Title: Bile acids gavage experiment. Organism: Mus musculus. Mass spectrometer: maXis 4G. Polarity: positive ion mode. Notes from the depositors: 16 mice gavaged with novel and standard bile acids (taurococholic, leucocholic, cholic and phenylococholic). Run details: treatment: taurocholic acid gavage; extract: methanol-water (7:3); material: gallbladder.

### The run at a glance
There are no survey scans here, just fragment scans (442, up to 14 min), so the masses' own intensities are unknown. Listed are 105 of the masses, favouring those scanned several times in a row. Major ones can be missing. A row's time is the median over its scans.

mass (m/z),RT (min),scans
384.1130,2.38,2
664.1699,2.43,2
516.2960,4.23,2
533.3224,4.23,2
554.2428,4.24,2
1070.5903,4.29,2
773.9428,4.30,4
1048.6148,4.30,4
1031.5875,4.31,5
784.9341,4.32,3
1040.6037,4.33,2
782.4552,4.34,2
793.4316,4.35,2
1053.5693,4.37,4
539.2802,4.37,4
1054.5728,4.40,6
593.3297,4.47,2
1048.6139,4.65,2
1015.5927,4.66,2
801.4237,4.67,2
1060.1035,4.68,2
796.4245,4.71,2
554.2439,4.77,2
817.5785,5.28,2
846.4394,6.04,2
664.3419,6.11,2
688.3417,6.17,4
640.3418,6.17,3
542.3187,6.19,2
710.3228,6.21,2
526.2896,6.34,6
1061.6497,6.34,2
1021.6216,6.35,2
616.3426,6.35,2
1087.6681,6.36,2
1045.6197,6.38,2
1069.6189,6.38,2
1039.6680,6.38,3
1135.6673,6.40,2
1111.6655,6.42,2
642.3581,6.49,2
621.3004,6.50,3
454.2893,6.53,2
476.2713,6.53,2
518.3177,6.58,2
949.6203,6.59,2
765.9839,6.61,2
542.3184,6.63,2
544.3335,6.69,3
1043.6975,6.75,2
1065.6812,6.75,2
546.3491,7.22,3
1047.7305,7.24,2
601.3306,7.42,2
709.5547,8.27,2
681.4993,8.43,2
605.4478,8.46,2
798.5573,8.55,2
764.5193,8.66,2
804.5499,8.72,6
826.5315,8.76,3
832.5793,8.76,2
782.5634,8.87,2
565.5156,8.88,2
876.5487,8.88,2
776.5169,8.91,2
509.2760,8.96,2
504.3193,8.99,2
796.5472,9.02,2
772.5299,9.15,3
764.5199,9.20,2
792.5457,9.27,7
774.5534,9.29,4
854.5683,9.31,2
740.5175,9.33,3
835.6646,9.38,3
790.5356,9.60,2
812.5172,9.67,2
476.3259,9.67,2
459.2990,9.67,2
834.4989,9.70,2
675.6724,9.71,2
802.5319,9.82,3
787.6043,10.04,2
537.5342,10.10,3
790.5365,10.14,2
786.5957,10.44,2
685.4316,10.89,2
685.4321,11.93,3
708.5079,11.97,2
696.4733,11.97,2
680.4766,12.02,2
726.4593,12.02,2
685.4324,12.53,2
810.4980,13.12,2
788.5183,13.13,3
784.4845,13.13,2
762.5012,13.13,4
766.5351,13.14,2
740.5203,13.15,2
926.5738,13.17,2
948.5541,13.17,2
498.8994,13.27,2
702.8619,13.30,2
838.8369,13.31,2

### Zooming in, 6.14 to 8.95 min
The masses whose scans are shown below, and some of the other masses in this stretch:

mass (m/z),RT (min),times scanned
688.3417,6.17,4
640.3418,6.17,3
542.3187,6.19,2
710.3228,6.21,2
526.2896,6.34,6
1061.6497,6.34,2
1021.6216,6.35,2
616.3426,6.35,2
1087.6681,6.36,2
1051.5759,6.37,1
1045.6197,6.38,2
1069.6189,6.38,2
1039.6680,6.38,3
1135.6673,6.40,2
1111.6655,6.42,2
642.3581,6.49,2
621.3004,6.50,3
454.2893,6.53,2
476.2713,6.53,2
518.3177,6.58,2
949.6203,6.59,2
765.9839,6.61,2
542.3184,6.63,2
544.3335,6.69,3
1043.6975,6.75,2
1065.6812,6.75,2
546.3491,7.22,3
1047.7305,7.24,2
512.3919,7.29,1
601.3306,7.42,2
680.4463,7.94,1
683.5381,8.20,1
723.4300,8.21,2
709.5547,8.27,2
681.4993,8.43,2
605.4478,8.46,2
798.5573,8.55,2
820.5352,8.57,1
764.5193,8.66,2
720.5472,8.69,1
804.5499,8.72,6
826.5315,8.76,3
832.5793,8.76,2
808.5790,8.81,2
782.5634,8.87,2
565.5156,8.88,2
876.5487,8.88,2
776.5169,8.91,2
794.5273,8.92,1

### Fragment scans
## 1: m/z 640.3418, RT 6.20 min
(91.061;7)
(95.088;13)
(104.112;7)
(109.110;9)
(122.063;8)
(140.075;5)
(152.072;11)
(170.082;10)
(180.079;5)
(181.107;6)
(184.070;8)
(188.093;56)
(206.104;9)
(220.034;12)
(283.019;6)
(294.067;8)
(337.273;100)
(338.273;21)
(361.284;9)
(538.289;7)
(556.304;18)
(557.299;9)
Likely formula C29H54NO12P ([M+H]+, ion C29H55NO12P+). Estimated probability 0.93. Class: Glycerophospholipids.
Peak assignments:
170.082 C8H12NO3+
180.079 C6H15NO3P+
181.107 C7H17O5+
188.093 C8H14NO4+
206.104 C8H16NO5+
337.273 C21H37O3+
556.304 C28H47NO8P+
Chance of each structure for C29H54NO12P [M+H]+:
CCCCCC=CCC=CCCCCCCCC(=O)OCC(O)COP(=O)(O)OCCNCC1(O)OCC(O)C(O)C1O 44%
CCCCCC=CCC=CCCCCCCCC(=O)OC(CO)COP(=O)(O)OCCNCC1(O)OCC(O)C(O)C1O 27%
Hexosyl LPE 18:2, CCCCCC=CCC=CCCCCCCCC(=O)OC(CO)COP(=O)(O)OCCNC1OC(CO)C(O)C(O)C1O 6%
none of these 23%

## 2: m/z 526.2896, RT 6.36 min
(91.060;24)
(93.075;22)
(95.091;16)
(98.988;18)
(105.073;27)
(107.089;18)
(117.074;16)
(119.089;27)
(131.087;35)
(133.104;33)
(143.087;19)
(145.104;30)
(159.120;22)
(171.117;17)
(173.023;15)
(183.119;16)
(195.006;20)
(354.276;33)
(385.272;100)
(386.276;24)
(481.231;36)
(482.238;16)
lysophosphatidylethanolamine; LPE 22:6; C27H44NO7P; [M+H]+.
Peak assignments:
143.087 C11H11+
171.117 C13H15+
183.119 C14H15+
195.006 C5H8O6P+

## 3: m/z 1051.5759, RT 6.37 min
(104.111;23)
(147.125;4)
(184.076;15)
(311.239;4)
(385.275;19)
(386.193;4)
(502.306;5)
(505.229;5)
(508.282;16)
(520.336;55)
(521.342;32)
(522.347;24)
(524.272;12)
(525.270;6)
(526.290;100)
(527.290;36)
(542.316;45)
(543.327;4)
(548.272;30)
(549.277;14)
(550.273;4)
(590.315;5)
Elutes with scan 2, and the two masses fit one molecule, C27H44NO7P, as [M+H]+ there and [2M+H]+ here. That would make the ion C54H89N2O14P2+.

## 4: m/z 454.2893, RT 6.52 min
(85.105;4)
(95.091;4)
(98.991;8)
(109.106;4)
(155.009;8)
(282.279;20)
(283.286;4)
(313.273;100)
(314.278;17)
[M+H]+ of LPE 16:0, C21H44NO7P (rule-based lipid annotation).
Peak assignments:
282.279 C18H36NO+
313.273 C19H37O3+

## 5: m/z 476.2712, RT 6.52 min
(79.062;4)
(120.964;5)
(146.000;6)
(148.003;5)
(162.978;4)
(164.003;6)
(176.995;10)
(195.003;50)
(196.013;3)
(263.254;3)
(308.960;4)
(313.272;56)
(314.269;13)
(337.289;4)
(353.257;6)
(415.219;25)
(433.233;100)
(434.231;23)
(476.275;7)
Appears at about the same time as scan 4, and the two masses fit one molecule, C21H44NO7P, as [M+H]+ there and [M+Na]+ here. [M+Na]+ of C21H44NO7P. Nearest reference: LPE 16:0; the fit is partial. Compound class: lysophosphatidylethanolamine.
Peak assignments:
146.000 C4H5NO3P+
195.003 C3H9NaO6P+
313.272 C19H37O3+
433.233 C19H39NaO7P+
476.275 C21H44NNaO7P+ precursor

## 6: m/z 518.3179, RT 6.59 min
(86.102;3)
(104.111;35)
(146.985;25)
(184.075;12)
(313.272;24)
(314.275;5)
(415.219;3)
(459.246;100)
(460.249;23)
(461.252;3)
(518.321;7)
[M+Na]+ of LPC 16:0, C24H50NO7P. Estimated probability 0.96.
Peak assignments:
146.985 C4H4O4P+
459.246 C21H41NaO7P+
518.321 C24H50NNaO7P+ precursor

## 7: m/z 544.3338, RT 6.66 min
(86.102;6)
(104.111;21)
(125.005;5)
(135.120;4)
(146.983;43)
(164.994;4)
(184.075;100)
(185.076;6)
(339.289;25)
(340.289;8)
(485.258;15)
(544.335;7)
Composition C26H52NNaO7P+; not identified further. Estimated probability 0.95. Class: Glycerophospholipids.
Peak assignments:
146.983 C2H5NaO4P+
544.335 C26H52NNaO7P+ precursor

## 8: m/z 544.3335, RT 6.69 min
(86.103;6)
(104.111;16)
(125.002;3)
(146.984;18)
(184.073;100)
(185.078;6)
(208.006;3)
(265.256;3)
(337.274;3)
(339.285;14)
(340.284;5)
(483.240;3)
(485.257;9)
Composition C26H52NNaO7P+; not identified further. Estimated probability 0.95. Class: Glycerophospholipids.
Peak assignments:
146.984 C4H4O4P+
339.285 C19H40NaO3+

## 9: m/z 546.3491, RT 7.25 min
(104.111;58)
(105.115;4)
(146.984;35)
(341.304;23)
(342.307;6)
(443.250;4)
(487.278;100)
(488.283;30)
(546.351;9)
C26H54NO7P, seen as [M+Na]+: LPC 18:0. Class: lysophosphatidylcholine.
Peak assignments:
146.984 C4H4O4P+
341.304 C21H41O3+
487.278 C23H45NaO7P+
546.351 C26H54NNaO7P+ precursor

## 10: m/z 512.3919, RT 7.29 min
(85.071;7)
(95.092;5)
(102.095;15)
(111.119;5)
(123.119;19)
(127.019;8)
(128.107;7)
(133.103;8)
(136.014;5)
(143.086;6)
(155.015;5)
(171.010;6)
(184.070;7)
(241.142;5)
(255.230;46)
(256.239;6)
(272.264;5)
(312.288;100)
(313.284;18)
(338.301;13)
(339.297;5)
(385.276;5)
Ion formula probably C29H54NO6+.

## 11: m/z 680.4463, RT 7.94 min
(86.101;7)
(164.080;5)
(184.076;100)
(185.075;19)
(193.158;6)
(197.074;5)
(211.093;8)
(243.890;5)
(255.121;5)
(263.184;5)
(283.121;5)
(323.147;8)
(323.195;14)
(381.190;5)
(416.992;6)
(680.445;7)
Ion formula probably C34H67NO10P+. Estimated probability 0.77. Class: Glycerophospholipids.
Peak assignments:
184.076 C12H10NO+
193.158 C13H21O+
255.121 C13H19O5+
263.184 C13H27O5+
323.147 C17H23O6+
680.445 C34H67NO10P+ precursor

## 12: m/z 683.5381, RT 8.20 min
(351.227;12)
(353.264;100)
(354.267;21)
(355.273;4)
Composition C38H76NaO8+; not identified further. A better scan would help confirm this.

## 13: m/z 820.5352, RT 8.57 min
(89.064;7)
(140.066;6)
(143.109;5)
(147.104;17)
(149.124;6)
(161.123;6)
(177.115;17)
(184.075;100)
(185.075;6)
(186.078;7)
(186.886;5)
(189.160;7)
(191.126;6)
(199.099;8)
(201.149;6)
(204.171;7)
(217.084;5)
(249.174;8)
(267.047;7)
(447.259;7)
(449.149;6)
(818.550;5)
Ion formula probably C44H80NNaO9P+. This ion alone may not settle the call. Estimated probability 0.71.
Peak assignments:
147.104 C10H13N+•
177.115 C11H15NO+•
184.075 C12H10NO+
201.149 C11H21O3+

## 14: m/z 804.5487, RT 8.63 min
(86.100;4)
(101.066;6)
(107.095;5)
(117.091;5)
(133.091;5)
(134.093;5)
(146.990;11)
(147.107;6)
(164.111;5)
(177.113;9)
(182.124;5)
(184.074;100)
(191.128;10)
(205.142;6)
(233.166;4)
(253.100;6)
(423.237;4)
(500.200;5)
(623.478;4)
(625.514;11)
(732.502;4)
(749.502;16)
[M+H]+ of PC 38:7, C46H78NO8P (rule-based lipid annotation).
Peak assignments:
117.091 C6H13O2+
184.074 C5H15NO4P+
191.128 C9H19O4+
732.502 C42H71NO7P+
749.502 C42H72NO8P+•

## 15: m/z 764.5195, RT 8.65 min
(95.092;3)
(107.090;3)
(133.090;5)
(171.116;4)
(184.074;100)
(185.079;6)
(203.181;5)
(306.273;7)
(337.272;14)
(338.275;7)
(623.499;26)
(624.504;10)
Composition C43H75NO8P+; not identified further. Estimated probability 0.99. Class: Glycerophospholipids.
Peak assignments:
184.074 C5H15NO4P+
203.181 C15H23+
337.272 C21H37O3+

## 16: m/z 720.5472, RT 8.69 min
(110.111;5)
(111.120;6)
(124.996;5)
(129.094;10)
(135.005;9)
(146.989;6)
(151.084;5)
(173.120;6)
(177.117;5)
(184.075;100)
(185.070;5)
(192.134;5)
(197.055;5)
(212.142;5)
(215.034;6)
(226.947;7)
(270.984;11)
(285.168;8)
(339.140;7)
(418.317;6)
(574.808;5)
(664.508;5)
Level 3: PC 31:0 | C39H78NO8P | [M+H]+.

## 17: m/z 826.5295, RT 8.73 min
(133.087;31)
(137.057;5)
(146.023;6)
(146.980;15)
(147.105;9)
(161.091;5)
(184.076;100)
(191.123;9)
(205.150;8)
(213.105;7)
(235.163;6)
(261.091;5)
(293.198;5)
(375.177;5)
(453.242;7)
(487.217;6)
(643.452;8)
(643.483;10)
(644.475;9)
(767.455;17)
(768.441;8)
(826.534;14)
Elutes with scan 14, and the two masses fit one molecule, C46H78NO8P, as [M+H]+ there and [M+Na]+ here. The ion is then C46H78NNaO8P+.
Peak assignments:
137.057 C6H10NaO2+
184.076 C12H10NO+
261.091 C18H13O2+
826.534 C46H78NNaO8P+ precursor

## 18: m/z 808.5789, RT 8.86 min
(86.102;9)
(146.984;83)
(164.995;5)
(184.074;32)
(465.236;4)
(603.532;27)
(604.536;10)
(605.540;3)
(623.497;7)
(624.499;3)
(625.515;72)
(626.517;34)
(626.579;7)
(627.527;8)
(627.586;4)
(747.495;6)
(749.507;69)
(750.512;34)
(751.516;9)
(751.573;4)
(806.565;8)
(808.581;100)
Composition C44H84NNaO8P+; not identified further. Estimated probability 0.95. Class: Glycerophospholipids.
Peak assignments:
146.984 C4H4O4P+
465.236 C23H39NaO6P+
627.586 C39H80O3P+
749.507 C41H75NaO8P+
808.581 C44H84NNaO8P+ precursor

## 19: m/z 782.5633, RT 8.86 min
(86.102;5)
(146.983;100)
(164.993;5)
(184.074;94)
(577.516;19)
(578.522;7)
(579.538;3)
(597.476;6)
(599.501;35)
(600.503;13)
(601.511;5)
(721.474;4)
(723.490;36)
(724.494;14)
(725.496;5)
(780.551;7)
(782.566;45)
Composition C42H82NNaO8P+; not identified further. Estimated probability 1.00. Class: Glycerophospholipids.
Peak assignments:
146.983 C4H4O4P+
164.993 C2H7NaO5P+
723.490 C39H73NaO8P+
782.566 C42H82NNaO8P+ precursor

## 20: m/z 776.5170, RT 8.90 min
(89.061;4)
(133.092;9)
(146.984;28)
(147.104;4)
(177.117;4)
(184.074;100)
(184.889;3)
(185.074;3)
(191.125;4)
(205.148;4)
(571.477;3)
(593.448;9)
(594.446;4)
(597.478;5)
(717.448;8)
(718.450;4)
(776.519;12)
Likely the lipid PC 36:7 (C44H74NO8P, [M+H]+). Estimated probability 0.84.
Peak assignments:
146.984 C4H4O4P+
184.074 C5H15NO4P+
717.448 C41H66O8P+
776.519 C44H75NO8P+ precursor

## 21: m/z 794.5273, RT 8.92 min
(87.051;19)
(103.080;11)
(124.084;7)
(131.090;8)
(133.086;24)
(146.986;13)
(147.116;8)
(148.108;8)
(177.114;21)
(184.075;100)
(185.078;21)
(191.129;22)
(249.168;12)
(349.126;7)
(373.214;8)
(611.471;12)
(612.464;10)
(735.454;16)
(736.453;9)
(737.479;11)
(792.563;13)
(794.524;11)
Ion formula probably C44H77NO9P+. Estimated probability 0.66.
Peak assignments:
147.116 C11H15+
191.129 C9H19O4+
736.453 C40H67NO9P+
737.479 C41H70O9P+

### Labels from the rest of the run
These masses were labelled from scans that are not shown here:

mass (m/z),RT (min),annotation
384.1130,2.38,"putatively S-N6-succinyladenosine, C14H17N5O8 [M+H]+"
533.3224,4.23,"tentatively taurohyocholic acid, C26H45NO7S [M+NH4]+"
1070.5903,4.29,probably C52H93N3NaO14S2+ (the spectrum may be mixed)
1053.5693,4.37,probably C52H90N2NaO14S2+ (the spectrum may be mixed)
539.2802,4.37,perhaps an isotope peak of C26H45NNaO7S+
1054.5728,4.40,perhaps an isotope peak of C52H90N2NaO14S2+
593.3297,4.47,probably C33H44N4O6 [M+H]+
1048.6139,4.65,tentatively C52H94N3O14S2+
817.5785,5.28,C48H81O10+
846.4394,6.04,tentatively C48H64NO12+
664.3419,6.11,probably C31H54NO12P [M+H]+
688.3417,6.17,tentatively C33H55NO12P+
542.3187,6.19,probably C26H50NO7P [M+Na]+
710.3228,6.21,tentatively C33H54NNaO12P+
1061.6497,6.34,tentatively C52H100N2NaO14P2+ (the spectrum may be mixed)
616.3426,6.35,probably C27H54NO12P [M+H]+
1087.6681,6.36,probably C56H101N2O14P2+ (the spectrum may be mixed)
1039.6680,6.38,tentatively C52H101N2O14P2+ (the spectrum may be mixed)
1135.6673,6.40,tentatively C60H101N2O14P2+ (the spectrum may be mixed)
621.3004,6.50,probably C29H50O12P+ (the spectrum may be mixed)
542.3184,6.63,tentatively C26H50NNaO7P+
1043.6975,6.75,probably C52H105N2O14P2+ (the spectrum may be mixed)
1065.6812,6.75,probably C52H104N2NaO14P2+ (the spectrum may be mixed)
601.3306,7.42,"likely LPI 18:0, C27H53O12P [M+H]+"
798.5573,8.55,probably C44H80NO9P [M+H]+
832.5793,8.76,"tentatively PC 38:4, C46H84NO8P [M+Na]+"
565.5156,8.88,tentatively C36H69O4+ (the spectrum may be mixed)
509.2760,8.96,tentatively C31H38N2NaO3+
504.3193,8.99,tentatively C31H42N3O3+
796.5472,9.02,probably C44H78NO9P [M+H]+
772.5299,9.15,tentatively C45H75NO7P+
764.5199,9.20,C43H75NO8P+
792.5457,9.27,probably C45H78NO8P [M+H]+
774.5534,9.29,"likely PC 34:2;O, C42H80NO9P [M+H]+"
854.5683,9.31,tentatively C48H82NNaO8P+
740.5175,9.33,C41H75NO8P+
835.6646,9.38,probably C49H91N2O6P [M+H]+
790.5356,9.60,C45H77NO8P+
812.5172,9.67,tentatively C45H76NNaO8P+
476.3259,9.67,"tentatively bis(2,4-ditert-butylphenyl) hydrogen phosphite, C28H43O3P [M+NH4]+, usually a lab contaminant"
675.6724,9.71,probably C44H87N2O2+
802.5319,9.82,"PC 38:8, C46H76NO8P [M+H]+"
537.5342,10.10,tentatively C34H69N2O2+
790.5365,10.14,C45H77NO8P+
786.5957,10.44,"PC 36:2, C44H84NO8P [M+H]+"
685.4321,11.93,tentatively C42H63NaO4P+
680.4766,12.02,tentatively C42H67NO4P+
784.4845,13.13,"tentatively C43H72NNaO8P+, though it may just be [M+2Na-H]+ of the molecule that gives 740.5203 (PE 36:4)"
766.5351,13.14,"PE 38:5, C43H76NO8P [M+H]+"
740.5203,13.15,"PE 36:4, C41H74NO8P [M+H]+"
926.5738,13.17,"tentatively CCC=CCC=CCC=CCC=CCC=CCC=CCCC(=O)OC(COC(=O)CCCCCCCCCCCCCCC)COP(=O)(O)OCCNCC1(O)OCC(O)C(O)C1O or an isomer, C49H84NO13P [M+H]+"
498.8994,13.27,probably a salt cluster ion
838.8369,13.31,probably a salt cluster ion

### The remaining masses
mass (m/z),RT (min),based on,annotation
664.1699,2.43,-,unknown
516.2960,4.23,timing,probably [M+H]+ of the molecule that gives 533.3224 (tentatively taurohyocholic acid)
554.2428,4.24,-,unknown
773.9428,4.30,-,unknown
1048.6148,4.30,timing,probably [2M+NH4]+ of the molecule that gives 533.3224 (tentatively taurohyocholic acid)
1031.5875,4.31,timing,probably [2M+H]+ of the molecule that gives 533.3224 (tentatively taurohyocholic acid)
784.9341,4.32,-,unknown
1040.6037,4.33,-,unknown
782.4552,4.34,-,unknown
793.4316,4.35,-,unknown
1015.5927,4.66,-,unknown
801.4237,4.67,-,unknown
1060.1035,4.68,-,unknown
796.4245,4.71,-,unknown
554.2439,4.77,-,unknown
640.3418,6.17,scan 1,probably C29H54NO12P [M+H]+
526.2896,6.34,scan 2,"LPE 22:6, C27H44NO7P [M+H]+"
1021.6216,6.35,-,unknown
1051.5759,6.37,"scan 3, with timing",probably [2M+H]+ of the molecule that gives 526.2896 (LPE 22:6)
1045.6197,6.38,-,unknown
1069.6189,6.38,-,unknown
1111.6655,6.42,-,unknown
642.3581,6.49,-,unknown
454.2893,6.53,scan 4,"LPE 16:0, C21H44NO7P [M+H]+"
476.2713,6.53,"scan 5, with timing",probably [M+Na]+ of the molecule that gives 454.2893 (LPE 16:0)
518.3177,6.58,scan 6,"LPC 16:0, C24H50NO7P [M+Na]+"
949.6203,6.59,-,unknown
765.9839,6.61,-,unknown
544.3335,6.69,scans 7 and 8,C26H52NNaO7P+
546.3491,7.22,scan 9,"putatively LPC 18:0, C26H54NO7P [M+Na]+"
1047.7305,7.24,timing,probably [2M+H]+ of the molecule that gives 546.3491 (putatively LPC 18:0)
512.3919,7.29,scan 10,tentatively C29H54NO6+
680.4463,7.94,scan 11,tentatively C34H67NO10P+
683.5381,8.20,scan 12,probably C38H76NaO8+
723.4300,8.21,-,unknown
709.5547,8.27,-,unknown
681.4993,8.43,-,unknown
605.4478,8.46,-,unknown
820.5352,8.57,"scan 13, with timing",probably [M+Na]+ of the molecule that gives 798.5573 (C44H80NO9P)
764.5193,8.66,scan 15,C43H75NO8P+
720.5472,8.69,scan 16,"PC 31:0, C39H78NO8P [M+H]+"
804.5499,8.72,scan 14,"PC 38:7, C46H78NO8P [M+H]+"
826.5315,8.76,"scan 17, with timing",probably [M+Na]+ of the molecule that gives 804.5499 (PC 38:7)
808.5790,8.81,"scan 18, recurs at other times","C44H84NNaO8P+ (perhaps background, or a peak's tail)"
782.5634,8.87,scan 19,C42H82NNaO8P+
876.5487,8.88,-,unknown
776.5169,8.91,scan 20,"likely PC 36:7, C44H74NO8P [M+H]+"
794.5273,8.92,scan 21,tentatively C44H77NO9P+
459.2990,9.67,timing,"probably [M+H]+ of the molecule that gives 476.3259 (C28H43O3P), usually a lab contaminant"
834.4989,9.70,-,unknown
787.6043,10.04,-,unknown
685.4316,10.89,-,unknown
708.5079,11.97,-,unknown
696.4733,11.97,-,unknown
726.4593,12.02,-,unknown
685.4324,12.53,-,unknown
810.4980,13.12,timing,probably [M+2Na-H]+ of the molecule that gives 766.5351 (PE 38:5)
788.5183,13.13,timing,probably [M+Na]+ of the molecule that gives 766.5351 (PE 38:5)
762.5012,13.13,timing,probably [M+Na]+ of the molecule that gives 740.5203 (PE 36:4)
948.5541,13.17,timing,probably [M+Na]+ of the molecule that gives 926.5738 (C49H84NO13P)
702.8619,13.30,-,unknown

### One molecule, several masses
- At 4.23 min, 4 masses probably come from one molecule, tentatively taurohyocholic acid (C26H45NO7S): 533.3224 [M+NH4]+, 516.2960 [M+H]+, 1031.5875 [2M+H]+ and 1048.6148 [2M+NH4]+.
- At 6.34 min, 2 masses probably come from one molecule, LPE 22:6 (C27H44NO7P): 526.2896 [M+H]+ and 1051.5759 [2M+H]+.
- At 6.53 min, 2 masses probably come from one molecule, LPE 16:0 (C21H44NO7P): 454.2893 [M+H]+ and 476.2713 [M+Na]+.
- At 7.22 min, 2 masses probably come from one molecule, putatively LPC 18:0 (C26H54NO7P): 546.3491 [M+Na]+ and 1047.7305 [2M+H]+.
- At 8.55 min, 2 masses probably come from one molecule, C44H80NO9P: 798.5573 [M+H]+ and 820.5352 [M+Na]+.
- At 8.72 min, 2 masses probably come from one molecule, PC 38:7 (C46H78NO8P): 804.5499 [M+H]+ and 826.5315 [M+Na]+.
- At 9.67 min, 2 masses probably come from one molecule, tentatively bis(2,4-ditert-butylphenyl) hydrogen phosphite (C28H43O3P), usually a lab contaminant: 476.3259 [M+NH4]+ and 459.2990 [M+H]+.
- At 13.14 min, 3 masses probably come from one molecule, PE 38:5 (C43H76NO8P): 766.5351 [M+H]+, 788.5183 [M+Na]+ and 810.4980 [M+2Na-H]+.
- At 13.15 min, 2 masses probably come from one molecule, PE 36:4 (C41H74NO8P): 740.5203 [M+H]+ and 762.5012 [M+Na]+.
- At 13.17 min, 2 masses probably come from one molecule, tentatively CCC=CCC=CCC=CCC=CCC=CCC=CCCC(=O)OC(COC(=O)CCCCCCCCCCCCCCC)COP(=O)(O)OCCNCC1(O)OCC(O)C(O)C1O or an isomer (C49H84NO13P): 926.5738 [M+H]+ and 948.5541 [M+Na]+.